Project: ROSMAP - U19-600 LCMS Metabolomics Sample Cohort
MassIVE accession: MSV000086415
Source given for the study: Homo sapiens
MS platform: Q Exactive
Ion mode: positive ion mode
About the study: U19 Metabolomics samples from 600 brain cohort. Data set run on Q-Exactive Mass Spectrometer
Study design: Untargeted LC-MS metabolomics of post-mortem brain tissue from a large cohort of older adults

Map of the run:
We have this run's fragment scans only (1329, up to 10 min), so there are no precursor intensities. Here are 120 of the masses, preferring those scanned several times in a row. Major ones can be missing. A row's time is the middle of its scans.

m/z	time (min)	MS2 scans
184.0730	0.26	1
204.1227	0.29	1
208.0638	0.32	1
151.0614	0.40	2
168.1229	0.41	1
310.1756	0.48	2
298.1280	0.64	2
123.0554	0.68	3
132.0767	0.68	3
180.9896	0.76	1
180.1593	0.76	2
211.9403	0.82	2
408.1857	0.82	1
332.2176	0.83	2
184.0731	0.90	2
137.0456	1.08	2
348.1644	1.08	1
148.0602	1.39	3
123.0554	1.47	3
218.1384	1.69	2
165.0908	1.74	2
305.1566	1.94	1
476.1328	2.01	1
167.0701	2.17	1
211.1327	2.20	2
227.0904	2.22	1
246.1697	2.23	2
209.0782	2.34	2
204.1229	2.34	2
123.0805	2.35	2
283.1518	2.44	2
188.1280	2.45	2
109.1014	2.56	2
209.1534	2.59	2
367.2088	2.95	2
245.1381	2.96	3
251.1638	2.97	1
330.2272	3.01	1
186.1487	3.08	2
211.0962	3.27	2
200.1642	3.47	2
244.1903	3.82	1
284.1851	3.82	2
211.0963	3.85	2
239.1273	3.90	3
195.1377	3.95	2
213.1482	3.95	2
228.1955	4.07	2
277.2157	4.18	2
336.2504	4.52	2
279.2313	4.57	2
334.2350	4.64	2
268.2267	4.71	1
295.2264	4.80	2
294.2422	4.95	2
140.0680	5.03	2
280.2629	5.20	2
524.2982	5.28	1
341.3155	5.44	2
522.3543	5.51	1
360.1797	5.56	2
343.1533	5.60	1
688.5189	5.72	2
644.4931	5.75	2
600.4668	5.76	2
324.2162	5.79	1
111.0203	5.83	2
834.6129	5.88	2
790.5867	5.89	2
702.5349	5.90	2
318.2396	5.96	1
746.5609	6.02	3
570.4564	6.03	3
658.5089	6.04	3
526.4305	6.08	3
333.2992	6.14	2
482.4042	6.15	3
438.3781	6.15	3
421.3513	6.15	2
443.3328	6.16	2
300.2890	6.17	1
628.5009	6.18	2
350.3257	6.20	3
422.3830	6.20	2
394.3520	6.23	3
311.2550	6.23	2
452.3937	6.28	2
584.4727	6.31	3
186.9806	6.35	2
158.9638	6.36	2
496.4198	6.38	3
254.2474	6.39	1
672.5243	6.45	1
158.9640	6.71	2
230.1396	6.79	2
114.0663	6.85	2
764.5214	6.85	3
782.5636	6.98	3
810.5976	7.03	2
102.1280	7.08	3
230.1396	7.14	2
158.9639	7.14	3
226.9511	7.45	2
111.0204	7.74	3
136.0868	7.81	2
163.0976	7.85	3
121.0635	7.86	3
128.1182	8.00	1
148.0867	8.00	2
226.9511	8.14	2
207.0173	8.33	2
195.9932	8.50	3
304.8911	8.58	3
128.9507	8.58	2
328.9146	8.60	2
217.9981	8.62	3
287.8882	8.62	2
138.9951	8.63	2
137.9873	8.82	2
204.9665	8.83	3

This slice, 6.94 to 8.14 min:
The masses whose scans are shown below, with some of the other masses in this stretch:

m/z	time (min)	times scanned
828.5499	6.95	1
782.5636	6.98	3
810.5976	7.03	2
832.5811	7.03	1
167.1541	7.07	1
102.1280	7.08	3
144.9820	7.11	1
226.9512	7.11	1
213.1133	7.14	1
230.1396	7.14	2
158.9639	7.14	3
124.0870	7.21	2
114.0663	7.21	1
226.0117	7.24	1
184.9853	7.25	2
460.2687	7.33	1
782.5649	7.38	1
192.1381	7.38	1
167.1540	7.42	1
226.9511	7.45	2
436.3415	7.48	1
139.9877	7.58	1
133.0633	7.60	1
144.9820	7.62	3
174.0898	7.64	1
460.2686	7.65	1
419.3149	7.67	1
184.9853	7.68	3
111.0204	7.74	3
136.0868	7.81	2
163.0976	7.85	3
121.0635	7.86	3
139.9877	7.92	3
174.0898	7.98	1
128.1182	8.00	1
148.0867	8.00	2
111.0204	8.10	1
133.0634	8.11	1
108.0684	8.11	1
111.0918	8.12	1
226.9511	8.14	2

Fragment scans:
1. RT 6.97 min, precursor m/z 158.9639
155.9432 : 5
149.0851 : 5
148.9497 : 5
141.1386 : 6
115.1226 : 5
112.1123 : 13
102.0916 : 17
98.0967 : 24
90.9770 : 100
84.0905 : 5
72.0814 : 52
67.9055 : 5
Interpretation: Reads as salt cluster ion. A better scan would help confirm this. (p = 0.78)

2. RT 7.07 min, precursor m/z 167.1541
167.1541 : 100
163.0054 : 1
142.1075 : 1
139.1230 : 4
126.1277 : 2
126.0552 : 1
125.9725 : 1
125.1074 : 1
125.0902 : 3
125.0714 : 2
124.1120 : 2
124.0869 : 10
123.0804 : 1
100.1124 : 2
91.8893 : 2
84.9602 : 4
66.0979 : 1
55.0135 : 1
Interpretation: Neutral losses: C2H4 to 139.1230, C3H6 to 125.1074. Best ion formula, uncertain: C10H19N2+. A better scan would help confirm this.

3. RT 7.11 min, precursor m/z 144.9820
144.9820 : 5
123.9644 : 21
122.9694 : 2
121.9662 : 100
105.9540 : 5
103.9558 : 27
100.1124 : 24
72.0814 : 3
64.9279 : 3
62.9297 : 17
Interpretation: Reads as inorganic or metal-containing ion. (p = 0.80)

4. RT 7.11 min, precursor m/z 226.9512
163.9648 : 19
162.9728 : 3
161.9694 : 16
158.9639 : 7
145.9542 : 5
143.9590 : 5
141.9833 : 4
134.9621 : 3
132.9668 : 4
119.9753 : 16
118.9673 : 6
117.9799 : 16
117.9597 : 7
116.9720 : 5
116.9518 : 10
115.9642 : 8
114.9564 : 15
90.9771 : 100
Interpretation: Reads as salt cluster ion. (p = 0.80)

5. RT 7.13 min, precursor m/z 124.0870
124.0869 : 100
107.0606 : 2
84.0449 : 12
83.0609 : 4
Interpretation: Neutral losses: NH3 to 107.0606. Fragment formulas: 107.0606 C6H7N2+, 83.0609 C4H7N2+. Composition C6H10N3+; not identified further.

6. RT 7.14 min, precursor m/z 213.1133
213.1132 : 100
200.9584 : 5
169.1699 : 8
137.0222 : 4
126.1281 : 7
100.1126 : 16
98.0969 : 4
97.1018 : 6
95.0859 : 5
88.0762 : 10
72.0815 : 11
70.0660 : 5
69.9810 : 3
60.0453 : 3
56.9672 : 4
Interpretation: Best ion formula, uncertain: C12H13N4+. This ion alone may not settle the call.

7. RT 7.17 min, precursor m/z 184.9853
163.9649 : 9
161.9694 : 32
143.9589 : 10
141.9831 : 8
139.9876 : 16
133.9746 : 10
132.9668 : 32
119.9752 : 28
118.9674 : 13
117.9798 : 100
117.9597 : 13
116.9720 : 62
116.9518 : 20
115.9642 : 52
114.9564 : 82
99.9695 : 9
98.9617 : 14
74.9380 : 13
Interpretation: Reads as inorganic or metal-containing ion. A better scan would help confirm this. (p = 0.78)

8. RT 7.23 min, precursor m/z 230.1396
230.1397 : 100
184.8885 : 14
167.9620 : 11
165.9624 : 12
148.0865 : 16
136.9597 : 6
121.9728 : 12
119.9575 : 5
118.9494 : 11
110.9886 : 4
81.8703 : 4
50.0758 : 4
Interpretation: Best ion formula, uncertain: C12H16N5+. A better scan would help confirm this.

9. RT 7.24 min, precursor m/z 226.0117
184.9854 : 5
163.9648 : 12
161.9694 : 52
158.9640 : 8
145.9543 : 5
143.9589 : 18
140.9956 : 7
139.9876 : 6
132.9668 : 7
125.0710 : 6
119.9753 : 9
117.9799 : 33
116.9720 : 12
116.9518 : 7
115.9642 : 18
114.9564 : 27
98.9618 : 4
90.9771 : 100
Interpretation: Reads as inorganic or metal-containing ion. (p = 0.80)

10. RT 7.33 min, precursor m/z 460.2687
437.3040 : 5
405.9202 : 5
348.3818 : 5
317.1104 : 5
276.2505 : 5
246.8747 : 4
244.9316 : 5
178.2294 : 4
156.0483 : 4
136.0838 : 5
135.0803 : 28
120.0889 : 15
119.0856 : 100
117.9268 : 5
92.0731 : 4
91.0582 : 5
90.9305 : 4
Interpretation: Best ion formula, uncertain: C26H38NO6+. A better scan would help confirm this. (p = 0.70)

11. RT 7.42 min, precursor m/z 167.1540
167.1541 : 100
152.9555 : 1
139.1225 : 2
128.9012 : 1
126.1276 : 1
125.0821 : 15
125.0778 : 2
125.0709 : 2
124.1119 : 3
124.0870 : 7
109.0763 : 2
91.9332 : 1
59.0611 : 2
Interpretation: Neutral losses: C2H4 to 139.1225. Best ion formula, uncertain: C10H19N2+. A better scan would help confirm this.

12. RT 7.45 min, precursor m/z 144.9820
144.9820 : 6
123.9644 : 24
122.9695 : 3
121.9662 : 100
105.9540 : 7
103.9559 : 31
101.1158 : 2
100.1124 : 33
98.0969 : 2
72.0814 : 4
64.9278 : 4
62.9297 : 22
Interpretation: Reads as inorganic or metal-containing ion. (p = 0.80)

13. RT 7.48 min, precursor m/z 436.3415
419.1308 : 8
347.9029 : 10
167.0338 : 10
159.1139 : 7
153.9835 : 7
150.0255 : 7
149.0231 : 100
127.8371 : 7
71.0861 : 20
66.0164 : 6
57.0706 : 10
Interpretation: Fragment formulas: 167.0338 C8H7O4+, 149.0231 C8H5O3+, 71.0861 C5H11+, 57.0706 C4H9+. C26H46NO4+; most likely C26H42O4 as [M+NH4]+. No structure assigned. (p = 0.90). Class: Benzene and substituted derivatives.
Ranked candidates for C26H42O4 [M+NH4]+:
- Dinonyl phthalate, CCCCCCCCCOC(=O)c1ccccc1C(=O)OCCCCCCCCC: 0.11
- Octyl decyl phthalate, CCCCCCCCCCOC(=O)c1ccccc1C(=O)OCCCCCCCC: 0.05
- 1-O-heptyl 2-O-undecyl benzene-1,2-dicarboxylate, CCCCCCCCCCCOC(=O)c1ccccc1C(=O)OCCCCCCC: 0.04
- bis(2-ethylheptyl) benzene-1,2-dicarboxylate, CCCCCC(CC)COC(=O)c1ccccc1C(=O)OCC(CC)CCCCC: 0.03
- none of these: 0.77

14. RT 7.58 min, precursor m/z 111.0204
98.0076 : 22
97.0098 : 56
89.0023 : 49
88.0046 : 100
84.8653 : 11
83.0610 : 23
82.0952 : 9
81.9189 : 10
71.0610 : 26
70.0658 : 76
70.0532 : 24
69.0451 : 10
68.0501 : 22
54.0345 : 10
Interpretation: Unknown.

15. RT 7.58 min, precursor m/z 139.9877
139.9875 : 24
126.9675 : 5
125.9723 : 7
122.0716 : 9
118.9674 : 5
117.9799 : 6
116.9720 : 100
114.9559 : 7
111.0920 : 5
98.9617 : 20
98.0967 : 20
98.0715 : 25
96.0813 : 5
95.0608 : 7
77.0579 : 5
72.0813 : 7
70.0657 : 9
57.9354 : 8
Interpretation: Reads as inorganic or metal-containing ion. (p = 0.80)

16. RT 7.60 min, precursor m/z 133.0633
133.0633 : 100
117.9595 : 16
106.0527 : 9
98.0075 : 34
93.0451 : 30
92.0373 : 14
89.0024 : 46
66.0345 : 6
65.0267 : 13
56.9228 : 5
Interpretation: Neutral losses: HCN to 106.0527. Fragments with one fitting formula: 93.0451 C5H5N2+.

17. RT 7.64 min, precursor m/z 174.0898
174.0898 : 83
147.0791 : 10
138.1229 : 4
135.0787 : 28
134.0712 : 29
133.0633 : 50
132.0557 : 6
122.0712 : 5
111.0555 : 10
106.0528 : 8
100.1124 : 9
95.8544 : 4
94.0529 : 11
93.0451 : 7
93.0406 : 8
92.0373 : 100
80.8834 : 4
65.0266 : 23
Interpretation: Neutral losses: HCN to 147.0791. Fragments with one fitting formula: 134.0712 C7H8N3+, 132.0557 C7H6N3+.

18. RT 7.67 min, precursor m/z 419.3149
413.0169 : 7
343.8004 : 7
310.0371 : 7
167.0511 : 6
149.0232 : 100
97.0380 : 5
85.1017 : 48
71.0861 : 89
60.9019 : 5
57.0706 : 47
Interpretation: Fragments with one fitting formula: 149.0232 C8H5O3+, 85.1017 C6H13+.

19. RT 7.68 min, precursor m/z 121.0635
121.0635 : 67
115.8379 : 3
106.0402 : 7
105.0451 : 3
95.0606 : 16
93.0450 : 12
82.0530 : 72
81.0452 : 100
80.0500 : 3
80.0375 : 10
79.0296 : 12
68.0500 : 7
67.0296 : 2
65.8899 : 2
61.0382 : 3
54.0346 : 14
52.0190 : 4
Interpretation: Fragments with one fitting formula: 106.0402 C5H4N3+, 93.0450 C5H5N2+, 81.0452 C4H5N2+, 79.0296 C4H3N2+, 68.0500 C4H6N+.

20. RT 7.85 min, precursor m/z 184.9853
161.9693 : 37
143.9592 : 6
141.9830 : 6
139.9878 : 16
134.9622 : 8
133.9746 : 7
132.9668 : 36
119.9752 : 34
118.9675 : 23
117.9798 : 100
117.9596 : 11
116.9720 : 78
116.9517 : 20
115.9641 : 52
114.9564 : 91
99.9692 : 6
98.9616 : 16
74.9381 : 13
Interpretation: Reads as inorganic or metal-containing ion. A better scan would help confirm this. (p = 0.78)

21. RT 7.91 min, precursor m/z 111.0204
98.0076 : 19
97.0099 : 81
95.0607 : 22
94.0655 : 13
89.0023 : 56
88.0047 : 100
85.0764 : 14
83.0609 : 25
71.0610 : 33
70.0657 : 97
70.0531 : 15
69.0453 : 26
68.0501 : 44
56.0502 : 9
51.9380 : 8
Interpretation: No annotation.

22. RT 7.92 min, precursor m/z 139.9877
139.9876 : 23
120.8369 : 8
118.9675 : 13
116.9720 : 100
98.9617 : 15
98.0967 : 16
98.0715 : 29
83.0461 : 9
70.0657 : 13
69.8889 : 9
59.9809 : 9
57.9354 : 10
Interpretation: Reads as inorganic or metal-containing ion. A better scan would help confirm this. (p = 0.78)

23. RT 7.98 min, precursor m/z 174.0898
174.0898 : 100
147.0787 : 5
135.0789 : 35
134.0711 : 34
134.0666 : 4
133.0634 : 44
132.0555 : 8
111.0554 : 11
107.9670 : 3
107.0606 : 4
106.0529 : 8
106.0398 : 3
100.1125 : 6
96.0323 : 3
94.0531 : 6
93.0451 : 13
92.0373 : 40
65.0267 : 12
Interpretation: Neutral losses: HCN to 147.0787. Fragments with one fitting formula: 134.0711 C7H8N3+, 132.0555 C7H6N3+, 107.0606 C6H7N2+, 106.0398 C5H4N3+.

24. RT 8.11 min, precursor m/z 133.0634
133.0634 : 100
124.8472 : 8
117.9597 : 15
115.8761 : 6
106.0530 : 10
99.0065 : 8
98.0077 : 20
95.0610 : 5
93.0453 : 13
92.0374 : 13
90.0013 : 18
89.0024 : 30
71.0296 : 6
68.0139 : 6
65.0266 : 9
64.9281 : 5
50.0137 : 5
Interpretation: Neutral losses: HCN to 106.0530. Fragments with one fitting formula: 93.0453 C5H5N2+.

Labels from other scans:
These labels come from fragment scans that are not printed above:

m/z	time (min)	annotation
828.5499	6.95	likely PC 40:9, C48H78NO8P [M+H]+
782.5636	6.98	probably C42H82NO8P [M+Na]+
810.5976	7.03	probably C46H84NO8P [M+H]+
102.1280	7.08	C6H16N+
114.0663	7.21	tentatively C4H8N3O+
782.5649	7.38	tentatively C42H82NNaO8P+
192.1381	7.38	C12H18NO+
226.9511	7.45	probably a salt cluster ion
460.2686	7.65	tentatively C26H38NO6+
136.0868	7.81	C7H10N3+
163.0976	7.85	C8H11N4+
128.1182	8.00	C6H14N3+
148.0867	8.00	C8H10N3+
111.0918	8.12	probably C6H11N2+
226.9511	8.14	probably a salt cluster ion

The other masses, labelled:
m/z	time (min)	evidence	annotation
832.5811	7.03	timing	probably [M+Na]+ of the molecule that gives 810.5976 (C46H84NO8P)
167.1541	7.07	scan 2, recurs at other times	tentatively C10H19N2+ (perhaps background, or a peak's tail)
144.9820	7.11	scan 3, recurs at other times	probably an inorganic or metal-containing ion (perhaps background, or a peak's tail)
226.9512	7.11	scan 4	probably a salt cluster ion
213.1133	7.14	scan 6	tentatively C12H13N4+
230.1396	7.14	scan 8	tentatively C12H16N5+
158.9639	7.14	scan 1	probably a salt cluster ion
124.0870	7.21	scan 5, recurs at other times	probably C6H10N3+ (perhaps background, or a peak's tail)
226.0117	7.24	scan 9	probably an inorganic or metal-containing ion
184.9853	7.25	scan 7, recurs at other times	probably an inorganic or metal-containing ion (perhaps background, or a peak's tail)
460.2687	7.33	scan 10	tentatively C26H38NO6+
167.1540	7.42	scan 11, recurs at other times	tentatively C10H19N2+ (perhaps background, or a peak's tail)
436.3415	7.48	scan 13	probably C26H42O4 [M+NH4]+
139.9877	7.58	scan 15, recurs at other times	probably an inorganic or metal-containing ion (perhaps background, or a peak's tail)
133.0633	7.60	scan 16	unlabelled
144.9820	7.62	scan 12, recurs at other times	probably an inorganic or metal-containing ion (perhaps background, or a peak's tail)
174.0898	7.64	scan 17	unlabelled
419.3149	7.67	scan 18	unlabelled
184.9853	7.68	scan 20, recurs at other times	probably an inorganic or metal-containing ion (perhaps background, or a peak's tail)
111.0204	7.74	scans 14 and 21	unlabelled
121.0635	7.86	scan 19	unlabelled
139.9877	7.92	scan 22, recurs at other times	probably an inorganic or metal-containing ion (perhaps background, or a peak's tail)
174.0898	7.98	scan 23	unlabelled
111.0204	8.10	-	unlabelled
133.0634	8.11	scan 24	unlabelled
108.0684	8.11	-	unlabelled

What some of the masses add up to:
- At 7.03 min, 2 masses probably come from one molecule, C46H84NO8P: 810.5976 [M+H]+ and 832.5811 [M+Na]+.